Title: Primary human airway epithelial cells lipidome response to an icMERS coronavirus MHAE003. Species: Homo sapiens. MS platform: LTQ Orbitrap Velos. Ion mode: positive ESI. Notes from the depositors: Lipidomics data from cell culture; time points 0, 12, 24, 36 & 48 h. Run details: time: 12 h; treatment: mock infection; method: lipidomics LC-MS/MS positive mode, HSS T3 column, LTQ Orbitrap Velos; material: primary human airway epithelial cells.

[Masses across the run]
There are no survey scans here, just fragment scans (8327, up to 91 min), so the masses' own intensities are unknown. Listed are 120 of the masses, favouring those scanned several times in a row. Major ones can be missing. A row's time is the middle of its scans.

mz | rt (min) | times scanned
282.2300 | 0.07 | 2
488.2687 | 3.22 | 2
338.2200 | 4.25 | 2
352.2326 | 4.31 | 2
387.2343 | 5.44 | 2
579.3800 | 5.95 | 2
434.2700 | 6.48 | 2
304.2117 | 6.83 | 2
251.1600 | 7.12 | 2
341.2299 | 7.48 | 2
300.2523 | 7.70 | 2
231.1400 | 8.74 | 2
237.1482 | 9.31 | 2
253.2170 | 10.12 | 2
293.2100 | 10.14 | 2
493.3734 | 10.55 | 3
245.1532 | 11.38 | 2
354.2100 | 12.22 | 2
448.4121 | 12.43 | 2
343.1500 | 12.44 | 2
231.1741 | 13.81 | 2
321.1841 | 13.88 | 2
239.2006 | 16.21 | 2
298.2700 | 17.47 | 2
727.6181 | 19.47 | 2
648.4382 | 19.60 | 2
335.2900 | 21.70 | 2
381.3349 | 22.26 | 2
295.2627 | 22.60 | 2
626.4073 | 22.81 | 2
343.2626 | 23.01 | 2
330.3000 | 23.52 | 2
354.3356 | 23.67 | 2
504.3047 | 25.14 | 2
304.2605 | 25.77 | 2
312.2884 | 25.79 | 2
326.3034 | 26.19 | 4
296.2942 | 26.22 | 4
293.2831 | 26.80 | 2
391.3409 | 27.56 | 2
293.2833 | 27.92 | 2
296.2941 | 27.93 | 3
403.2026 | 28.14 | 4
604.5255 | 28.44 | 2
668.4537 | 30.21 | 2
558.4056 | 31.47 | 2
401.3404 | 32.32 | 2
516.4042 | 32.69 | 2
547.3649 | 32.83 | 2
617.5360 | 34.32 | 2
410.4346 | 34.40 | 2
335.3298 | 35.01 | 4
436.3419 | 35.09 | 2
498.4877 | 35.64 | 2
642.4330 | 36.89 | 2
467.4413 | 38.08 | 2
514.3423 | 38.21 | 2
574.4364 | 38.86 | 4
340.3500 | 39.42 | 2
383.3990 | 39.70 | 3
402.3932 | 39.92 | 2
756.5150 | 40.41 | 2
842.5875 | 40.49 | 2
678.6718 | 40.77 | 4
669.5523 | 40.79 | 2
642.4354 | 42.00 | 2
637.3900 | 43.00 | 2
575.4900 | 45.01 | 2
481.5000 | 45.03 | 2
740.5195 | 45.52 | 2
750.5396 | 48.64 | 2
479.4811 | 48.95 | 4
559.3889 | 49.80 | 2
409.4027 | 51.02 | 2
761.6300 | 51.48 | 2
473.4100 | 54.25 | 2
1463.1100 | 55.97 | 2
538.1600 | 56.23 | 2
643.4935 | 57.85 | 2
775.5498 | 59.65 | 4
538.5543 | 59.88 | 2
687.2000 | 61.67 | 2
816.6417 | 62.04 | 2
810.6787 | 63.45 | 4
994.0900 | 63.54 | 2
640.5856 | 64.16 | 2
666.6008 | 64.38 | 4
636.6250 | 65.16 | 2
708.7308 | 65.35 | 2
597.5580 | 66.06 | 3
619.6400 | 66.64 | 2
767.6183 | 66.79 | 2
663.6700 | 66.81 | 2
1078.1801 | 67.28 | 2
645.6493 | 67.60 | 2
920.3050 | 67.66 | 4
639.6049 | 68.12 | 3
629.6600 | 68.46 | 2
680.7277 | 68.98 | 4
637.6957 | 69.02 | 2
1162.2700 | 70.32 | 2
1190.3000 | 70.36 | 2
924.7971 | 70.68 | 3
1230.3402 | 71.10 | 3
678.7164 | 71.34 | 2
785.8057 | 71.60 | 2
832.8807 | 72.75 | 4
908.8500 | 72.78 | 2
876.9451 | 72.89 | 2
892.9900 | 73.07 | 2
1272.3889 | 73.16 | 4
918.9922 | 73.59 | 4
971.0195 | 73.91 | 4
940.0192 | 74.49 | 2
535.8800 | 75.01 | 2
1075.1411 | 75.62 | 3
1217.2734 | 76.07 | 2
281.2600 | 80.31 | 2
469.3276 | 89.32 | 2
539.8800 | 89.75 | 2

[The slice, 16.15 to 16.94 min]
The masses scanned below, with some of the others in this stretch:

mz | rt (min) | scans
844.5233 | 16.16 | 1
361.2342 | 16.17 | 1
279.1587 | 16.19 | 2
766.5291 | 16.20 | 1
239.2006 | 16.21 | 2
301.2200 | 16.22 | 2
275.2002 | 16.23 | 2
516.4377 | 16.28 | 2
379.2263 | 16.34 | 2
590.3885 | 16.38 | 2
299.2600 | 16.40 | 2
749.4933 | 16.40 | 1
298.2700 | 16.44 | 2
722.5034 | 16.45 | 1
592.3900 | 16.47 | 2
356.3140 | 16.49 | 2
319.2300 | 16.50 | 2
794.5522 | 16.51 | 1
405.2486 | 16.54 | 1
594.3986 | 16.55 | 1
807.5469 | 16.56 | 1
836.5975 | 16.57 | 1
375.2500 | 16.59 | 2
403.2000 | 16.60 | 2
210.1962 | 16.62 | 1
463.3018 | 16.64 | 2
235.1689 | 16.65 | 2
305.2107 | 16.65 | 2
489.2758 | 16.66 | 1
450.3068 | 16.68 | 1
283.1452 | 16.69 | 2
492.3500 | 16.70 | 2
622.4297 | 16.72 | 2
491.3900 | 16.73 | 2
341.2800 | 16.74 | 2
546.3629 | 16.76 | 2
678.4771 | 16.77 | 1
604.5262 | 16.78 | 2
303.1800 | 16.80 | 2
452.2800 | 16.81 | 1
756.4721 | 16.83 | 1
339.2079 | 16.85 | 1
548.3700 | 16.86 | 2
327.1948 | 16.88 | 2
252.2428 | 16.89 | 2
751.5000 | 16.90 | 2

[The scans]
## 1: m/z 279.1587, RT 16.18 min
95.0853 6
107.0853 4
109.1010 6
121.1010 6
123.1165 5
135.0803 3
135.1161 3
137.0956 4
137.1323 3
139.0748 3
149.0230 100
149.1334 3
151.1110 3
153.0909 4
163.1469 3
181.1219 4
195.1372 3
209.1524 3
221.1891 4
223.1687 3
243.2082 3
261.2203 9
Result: Likely formula C16H22O4 ([M+H]+, ion C16H23O4+). Confidence 0.91. Likely class: Benzene and substituted derivatives.
Peak assignments: 95.0853 C7H11+; 109.1010 C8H13+; 121.1010 C9H13+; 123.1165 C9H15+; 137.0956 C9H13O+; 149.0230 C8H5O3+

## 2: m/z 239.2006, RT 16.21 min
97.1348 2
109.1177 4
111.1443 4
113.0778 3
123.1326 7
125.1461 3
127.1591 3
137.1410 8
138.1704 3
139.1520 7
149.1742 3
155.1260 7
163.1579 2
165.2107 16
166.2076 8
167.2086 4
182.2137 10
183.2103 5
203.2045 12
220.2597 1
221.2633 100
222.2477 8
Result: Tentative composition C15H27O2+. This scan alone may not settle the call. Some main peaks are unassigned, so the spectrum may be mixed.

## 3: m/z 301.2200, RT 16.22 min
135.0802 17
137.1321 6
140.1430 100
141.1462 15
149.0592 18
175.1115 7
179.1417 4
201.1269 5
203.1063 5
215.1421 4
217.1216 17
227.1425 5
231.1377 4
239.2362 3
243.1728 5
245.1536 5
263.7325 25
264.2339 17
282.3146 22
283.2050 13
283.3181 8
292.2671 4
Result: Low-mass fragments fit 137.1321 C10H17+.

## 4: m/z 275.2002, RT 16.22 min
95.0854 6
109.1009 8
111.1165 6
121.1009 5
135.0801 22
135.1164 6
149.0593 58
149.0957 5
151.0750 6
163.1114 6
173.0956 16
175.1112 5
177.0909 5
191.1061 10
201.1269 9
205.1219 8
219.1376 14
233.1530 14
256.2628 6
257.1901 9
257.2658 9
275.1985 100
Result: Likely formula C18H26O2 ([M+H]+, ion C18H27O2+). Confidence 0.75.
Peak assignments: 95.0854 C7H11+; 109.1009 C8H13+; 111.1165 C8H15+; 121.1009 C9H13+; 135.0801 C9H11O+; 135.1164 C10H15+; 149.0593 C9H9O2+; 149.0957 C10H13O+; 151.0750 C9H11O2+; 163.1114 C11H15O+; 173.0956 C12H13O+; 175.1112 C12H15O+; 177.0909 C11H13O2+ loss of C7H14; 191.1061 C12H15O2+ loss of C6H12; 201.1269 C14H17O+ loss of C4H10O; 205.1219 C13H17O2+ loss of C5H10; 219.1376 C14H19O2+ loss of C4H8; 233.1530 C15H21O2+ loss of C3H6; 257.1901 C18H25O+ loss of H2O; 275.1985 precursor

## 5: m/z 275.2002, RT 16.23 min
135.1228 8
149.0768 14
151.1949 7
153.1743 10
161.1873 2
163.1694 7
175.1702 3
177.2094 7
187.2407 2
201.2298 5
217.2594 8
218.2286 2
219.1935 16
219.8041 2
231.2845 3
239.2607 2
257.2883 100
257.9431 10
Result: The ion is C18H27O2+. This scan alone may not settle the call. Some main peaks are unassigned, so the spectrum may be mixed.

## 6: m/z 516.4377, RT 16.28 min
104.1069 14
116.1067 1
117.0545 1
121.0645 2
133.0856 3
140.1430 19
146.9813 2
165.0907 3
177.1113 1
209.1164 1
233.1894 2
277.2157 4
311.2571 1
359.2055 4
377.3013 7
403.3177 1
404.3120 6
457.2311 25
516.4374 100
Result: Low-mass fragments fit 140.1430 C9H18N+, 104.1069 C5H14NO+.

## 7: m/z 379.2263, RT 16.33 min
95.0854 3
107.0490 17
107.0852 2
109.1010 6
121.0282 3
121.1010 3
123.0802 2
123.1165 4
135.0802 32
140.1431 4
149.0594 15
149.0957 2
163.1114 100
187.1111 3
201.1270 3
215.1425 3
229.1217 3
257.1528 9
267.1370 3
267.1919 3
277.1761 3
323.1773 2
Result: Candidate ion formulas, none certain: C25H31O3+, score 0.58. Under C25H31O3+: assigned product ions: 257.1528 C17H21O2+, 163.1114 C11H15O+, 149.0594 C9H9O2+, 135.0802 C9H11O+, 123.1165 C9H15+, 109.1010 C8H13+, 107.0490 C7H7O+.

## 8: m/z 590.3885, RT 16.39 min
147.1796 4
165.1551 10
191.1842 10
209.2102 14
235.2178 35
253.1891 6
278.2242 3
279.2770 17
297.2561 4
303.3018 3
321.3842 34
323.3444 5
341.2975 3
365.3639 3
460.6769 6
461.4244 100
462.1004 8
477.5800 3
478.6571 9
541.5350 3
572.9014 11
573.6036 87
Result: The ion is C30H56NO10+. This scan alone may not settle the call. Some main peaks are unassigned, so the spectrum may be mixed.

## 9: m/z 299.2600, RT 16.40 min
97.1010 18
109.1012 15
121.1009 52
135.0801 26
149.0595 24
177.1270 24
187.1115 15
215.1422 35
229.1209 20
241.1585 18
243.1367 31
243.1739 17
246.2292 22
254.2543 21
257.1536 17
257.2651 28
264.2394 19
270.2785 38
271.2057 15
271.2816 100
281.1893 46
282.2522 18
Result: Low-mass fragments fit 109.1012 C8H13+, 97.1010 C7H13+.

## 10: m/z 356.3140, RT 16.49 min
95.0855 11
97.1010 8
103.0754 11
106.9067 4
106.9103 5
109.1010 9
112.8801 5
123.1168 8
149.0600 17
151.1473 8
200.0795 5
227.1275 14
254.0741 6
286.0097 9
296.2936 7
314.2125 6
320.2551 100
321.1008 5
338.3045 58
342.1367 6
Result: Likely formula C21H41NO3 ([M+H]+, ion C21H42NO3+).

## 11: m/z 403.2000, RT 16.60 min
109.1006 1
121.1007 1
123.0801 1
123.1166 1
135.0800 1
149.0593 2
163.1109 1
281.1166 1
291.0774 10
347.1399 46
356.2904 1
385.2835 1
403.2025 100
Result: Tentative composition C23H32O4P+. Confidence 0.67.
Candidates for C23H31O4P [M+H]+, with the chance of each: Cc1cc2c(c(C(C)(C)C)c1)OP(=O)(O)Oc1c(cc(C)cc1C(C)(C)C)C2 (0.46); not listed (0.54)
Peak assignments: 291.0774 C15H16O4P+; 347.1399 C19H24O4P+ loss of C4H8; 403.2025 precursor

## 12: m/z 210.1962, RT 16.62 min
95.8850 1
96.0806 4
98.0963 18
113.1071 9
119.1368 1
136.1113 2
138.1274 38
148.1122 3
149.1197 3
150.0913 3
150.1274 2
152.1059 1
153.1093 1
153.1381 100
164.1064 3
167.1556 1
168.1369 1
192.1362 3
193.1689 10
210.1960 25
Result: Likely formula C12H23N3 ([M+H]+, ion C12H24N3+). Confidence 0.85.
Peak assignments: 98.0963 C6H12N+; 113.1071 C6H13N2+ loss of C6H11N; 138.1274 C9H16N+ loss of C3H8N2; 153.1381 C9H17N2+ loss of C3H7N; 193.1689 C12H21N2+ loss of NH3; 210.1960 precursor

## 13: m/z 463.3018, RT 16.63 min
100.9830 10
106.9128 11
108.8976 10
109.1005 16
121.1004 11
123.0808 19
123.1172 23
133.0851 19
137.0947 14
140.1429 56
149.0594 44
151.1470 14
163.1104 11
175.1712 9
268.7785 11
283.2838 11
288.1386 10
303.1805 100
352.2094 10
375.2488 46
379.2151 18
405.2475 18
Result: Low-mass fragments fit 151.1470 C11H19+, 140.1429 C9H18N+, 123.1172 C9H15+, 123.0808 C8H11O+, 121.1004 C9H13+, 109.1005 C8H13+.

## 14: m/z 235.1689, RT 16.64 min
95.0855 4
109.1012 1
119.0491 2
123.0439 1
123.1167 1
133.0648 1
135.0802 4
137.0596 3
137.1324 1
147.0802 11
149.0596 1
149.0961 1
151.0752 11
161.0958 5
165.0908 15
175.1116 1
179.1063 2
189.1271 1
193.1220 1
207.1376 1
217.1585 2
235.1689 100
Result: Likely formula C15H22O2 ([M+H]+, ion C15H23O2+). Confidence 0.96. Likely class: Organooxygen compounds.
Peak assignments: 95.0855 C7H11+; 109.1012 C8H13+; 119.0491 C8H7O+; 123.0439 C7H7O2+; 123.1167 C9H15+; 133.0648 C9H9O+; 135.0802 C9H11O+; 137.0596 C8H9O2+ loss of C7H14; 137.1324 C10H17+ loss of C5H6O2; 147.0802 C10H11O+ loss of C5H12O; 149.0596 C9H9O2+ loss of C6H14; 149.0961 C10H13O+ loss of C5H10O; 151.0752 C9H11O2+ loss of C6H12; 161.0958 C11H13O+ loss of C4H10O; 165.0908 C10H13O2+ loss of C5H10; 175.1116 C12H15O+ loss of C3H8O; 179.1063 C11H15O2+ loss of C4H8; 189.1271 C13H17O+ loss of C2H6O; 193.1220 C12H17O2+ loss of C3H6; 207.1376 C13H19O2+ loss of C2H4; 217.1585 C15H21O+ loss of H2O; 235.1689 precursor

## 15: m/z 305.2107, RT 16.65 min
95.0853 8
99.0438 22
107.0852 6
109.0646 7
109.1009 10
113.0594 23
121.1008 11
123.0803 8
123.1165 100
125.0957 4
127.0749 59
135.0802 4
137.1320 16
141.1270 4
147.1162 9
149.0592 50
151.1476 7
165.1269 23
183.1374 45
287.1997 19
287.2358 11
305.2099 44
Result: The ion is C19H29O3+. Confidence 0.98.
Peak assignments: 95.0853 C7H11+; 99.0438 C5H7O2+; 107.0852 C8H11+; 109.0646 C7H9O+; 109.1009 C8H13+; 113.0594 C6H9O2+; 121.1008 C9H13+; 123.0803 C8H11O+; 123.1165 C9H15+; 125.0957 C8H13O+; 127.0749 C7H11O2+; 135.0802 C9H11O+; 137.1320 C10H17+; 141.1270 C9H17O+; 147.1162 C11H15+; 149.0592 C9H9O2+; 151.1476 C11H19+; 165.1269 C11H17O+; 183.1374 C11H19O2+; 287.1997 C19H27O2+ loss of H2O; 305.2099 precursor

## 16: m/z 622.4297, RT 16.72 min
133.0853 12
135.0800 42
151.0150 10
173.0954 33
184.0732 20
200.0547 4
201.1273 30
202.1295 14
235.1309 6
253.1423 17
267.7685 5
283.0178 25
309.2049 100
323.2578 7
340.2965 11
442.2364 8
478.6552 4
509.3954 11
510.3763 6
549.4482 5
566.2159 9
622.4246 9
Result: Likely formula C35H56O8 ([M+NH4]+, ion C35H60NO8+). Confidence 0.88. Likely class: Benzene and substituted derivatives.
Peak assignments: 135.0800 C9H11O+; 173.0954 C12H13O+; 200.0547 C8H10NO5+; 201.1273 C14H17O+; 235.1309 C14H19O3+; 253.1423 C14H21O4+; 309.2049 C18H29O4+; 323.2578 C20H35O3+; 509.3954 C34H53O3+; 510.3763 C29H52NO6+; 622.4246 precursor

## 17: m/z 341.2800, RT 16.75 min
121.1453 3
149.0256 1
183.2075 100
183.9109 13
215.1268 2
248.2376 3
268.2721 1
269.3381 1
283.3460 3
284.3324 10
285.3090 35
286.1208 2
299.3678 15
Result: Tentative composition C19H37N2O3+. This scan alone may not settle the call. Some main peaks are unassigned, so the spectrum may be mixed.

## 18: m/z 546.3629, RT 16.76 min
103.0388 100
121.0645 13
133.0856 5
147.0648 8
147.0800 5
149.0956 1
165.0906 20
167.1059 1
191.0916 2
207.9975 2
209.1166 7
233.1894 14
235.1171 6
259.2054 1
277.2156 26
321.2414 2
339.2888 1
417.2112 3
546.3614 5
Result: Likely formula C28H48O9 ([M+NH4]+, ion C28H52NO9+). Confidence 0.99. Likely class: Benzene and substituted derivatives.
Candidates for C28H48O9 [M+NH4]+, with the chance of each: CC(C)(C)CC(C)(C)c1ccc(OCCOCCOCCOCCOCCOCCOCC(=O)O)cc1 (in silico) (0.21); not listed (0.79)
Peak assignments: 103.0388 C4H7O3+; 121.0645 C8H9O+; 133.0856 C6H13O3+; 147.0648 C6H11O4+; 147.0800 C10H11O+; 165.0906 C10H13O2+; 209.1166 C12H17O3+; 233.1894 C16H25O+; 235.1171 C10H19O6+; 277.2156 C18H29O2+; 546.3614 precursor

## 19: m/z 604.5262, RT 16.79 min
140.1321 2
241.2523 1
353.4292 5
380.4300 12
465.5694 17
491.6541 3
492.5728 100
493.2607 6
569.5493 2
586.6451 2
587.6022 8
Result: Likely inorganic or metal-containing ion. Confidence 0.80.

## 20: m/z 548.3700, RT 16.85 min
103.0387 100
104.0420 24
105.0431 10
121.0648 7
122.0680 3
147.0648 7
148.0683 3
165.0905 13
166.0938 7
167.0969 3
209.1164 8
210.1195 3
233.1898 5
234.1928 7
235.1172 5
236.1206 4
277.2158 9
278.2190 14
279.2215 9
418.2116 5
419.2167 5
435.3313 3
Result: Tentative composition C28H55NO7P+. This scan alone may not settle the call. Confidence 0.64.
Peak assignments: 103.0387 C4H7O3+; 121.0648 C8H9O+; 147.0648 C6H11O4+; 165.0905 C10H13O2+; 209.1164 C12H17O3+; 233.1898 C16H25O+; 277.2158 C18H29O2+; 419.2167 C20H36O7P+

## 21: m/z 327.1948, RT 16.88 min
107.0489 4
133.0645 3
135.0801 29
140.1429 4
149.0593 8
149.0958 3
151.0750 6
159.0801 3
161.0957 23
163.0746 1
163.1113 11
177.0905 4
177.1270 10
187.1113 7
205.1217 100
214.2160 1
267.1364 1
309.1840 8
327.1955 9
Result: The ion is C21H27O3+. Confidence 0.99.
Peak assignments: 135.0801 C9H11O+; 149.0593 C9H9O2+; 151.0750 C9H11O2+; 161.0957 C11H13O+; 163.1113 C11H15O+; 177.0905 C11H13O2+; 177.1270 C12H17O+; 187.1113 C13H15O+; 205.1217 C13H17O2+; 309.1840 C21H25O2+ loss of H2O; 327.1955 precursor

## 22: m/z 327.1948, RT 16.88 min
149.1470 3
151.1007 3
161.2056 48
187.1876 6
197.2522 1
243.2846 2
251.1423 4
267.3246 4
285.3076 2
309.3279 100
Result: The ion is C21H27O3+. This scan alone may not settle the call. Some main peaks are unassigned, so the spectrum may be mixed.

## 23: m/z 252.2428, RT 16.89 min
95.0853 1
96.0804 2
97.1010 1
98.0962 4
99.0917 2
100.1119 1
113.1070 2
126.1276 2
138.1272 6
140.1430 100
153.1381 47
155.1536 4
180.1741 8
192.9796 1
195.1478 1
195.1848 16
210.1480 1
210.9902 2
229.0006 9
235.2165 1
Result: Likely formula C15H29N3 ([M+H]+, ion C15H30N3+). Confidence 0.98.
Peak assignments: 98.0962 C6H12N+; 138.1272 C9H16N+; 140.1430 C9H18N+; 153.1381 C9H17N2+ loss of C6H13N; 180.1741 C12H22N+ loss of C3H8N2; 195.1848 C12H23N2+ loss of C3H7N

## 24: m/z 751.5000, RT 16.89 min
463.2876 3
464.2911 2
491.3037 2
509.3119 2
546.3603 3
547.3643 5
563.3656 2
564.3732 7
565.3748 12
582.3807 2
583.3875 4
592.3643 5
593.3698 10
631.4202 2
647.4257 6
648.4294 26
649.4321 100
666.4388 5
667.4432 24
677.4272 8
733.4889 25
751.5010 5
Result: Precursor loses H2O to 733.4889. Candidate ion formulas, none certain: C41H72N2O8P+, score 0.48; C48H67N2O5+, score 0.09.

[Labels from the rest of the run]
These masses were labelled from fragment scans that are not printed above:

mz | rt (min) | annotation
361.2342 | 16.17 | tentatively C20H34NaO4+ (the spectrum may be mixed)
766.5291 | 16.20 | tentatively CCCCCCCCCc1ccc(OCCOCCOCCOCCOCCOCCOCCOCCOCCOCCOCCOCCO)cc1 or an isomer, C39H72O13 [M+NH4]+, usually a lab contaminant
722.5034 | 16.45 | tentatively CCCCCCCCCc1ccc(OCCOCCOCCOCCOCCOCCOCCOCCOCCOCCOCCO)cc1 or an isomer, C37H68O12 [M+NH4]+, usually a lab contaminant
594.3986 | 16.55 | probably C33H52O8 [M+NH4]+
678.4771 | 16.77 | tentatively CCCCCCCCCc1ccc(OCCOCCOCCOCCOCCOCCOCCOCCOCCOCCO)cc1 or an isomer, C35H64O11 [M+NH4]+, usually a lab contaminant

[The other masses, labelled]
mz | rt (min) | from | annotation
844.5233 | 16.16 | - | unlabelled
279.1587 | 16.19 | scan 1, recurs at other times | probably C16H22O4 [M+H]+ (perhaps background, or a peak's tail)
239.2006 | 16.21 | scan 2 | tentatively C15H27O2+ (the spectrum may be mixed)
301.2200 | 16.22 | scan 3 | unlabelled
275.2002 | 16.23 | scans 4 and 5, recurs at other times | probably C18H26O2 [M+H]+ (perhaps background, or a peak's tail)
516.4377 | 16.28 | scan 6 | unlabelled
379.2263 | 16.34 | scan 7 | unlabelled
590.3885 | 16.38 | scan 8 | probably C30H56NO10+ (the spectrum may be mixed)
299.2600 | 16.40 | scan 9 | unlabelled
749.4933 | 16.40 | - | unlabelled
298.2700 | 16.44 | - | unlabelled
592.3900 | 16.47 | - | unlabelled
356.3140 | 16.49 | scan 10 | probably C21H41NO3 [M+H]+
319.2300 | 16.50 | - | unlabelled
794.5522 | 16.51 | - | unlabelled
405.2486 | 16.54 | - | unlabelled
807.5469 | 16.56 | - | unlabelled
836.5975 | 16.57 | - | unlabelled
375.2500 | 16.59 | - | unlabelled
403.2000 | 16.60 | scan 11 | tentatively C23H32O4P+
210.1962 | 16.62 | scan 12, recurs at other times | probably C12H23N3 [M+H]+ (perhaps background, or a peak's tail)
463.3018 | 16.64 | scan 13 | unlabelled
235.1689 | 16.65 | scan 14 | probably C15H22O2 [M+H]+
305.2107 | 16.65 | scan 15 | C19H29O3+
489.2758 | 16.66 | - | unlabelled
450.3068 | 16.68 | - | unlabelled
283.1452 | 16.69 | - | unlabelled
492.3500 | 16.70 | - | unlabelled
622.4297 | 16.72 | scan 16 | probably C35H56O8 [M+NH4]+
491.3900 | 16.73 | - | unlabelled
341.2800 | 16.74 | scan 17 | tentatively C19H37N2O3+ (the spectrum may be mixed)
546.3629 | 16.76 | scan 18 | probably C28H48O9 [M+NH4]+
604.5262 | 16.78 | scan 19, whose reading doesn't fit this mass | unlabelled
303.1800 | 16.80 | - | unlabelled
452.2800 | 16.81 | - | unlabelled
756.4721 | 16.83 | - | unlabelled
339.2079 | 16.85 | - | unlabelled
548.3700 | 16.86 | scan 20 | tentatively C28H55NO7P+
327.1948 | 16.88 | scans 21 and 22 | C21H27O3+
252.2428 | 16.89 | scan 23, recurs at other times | probably C15H29N3 [M+H]+ (perhaps background, or a peak's tail)
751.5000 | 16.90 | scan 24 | unlabelled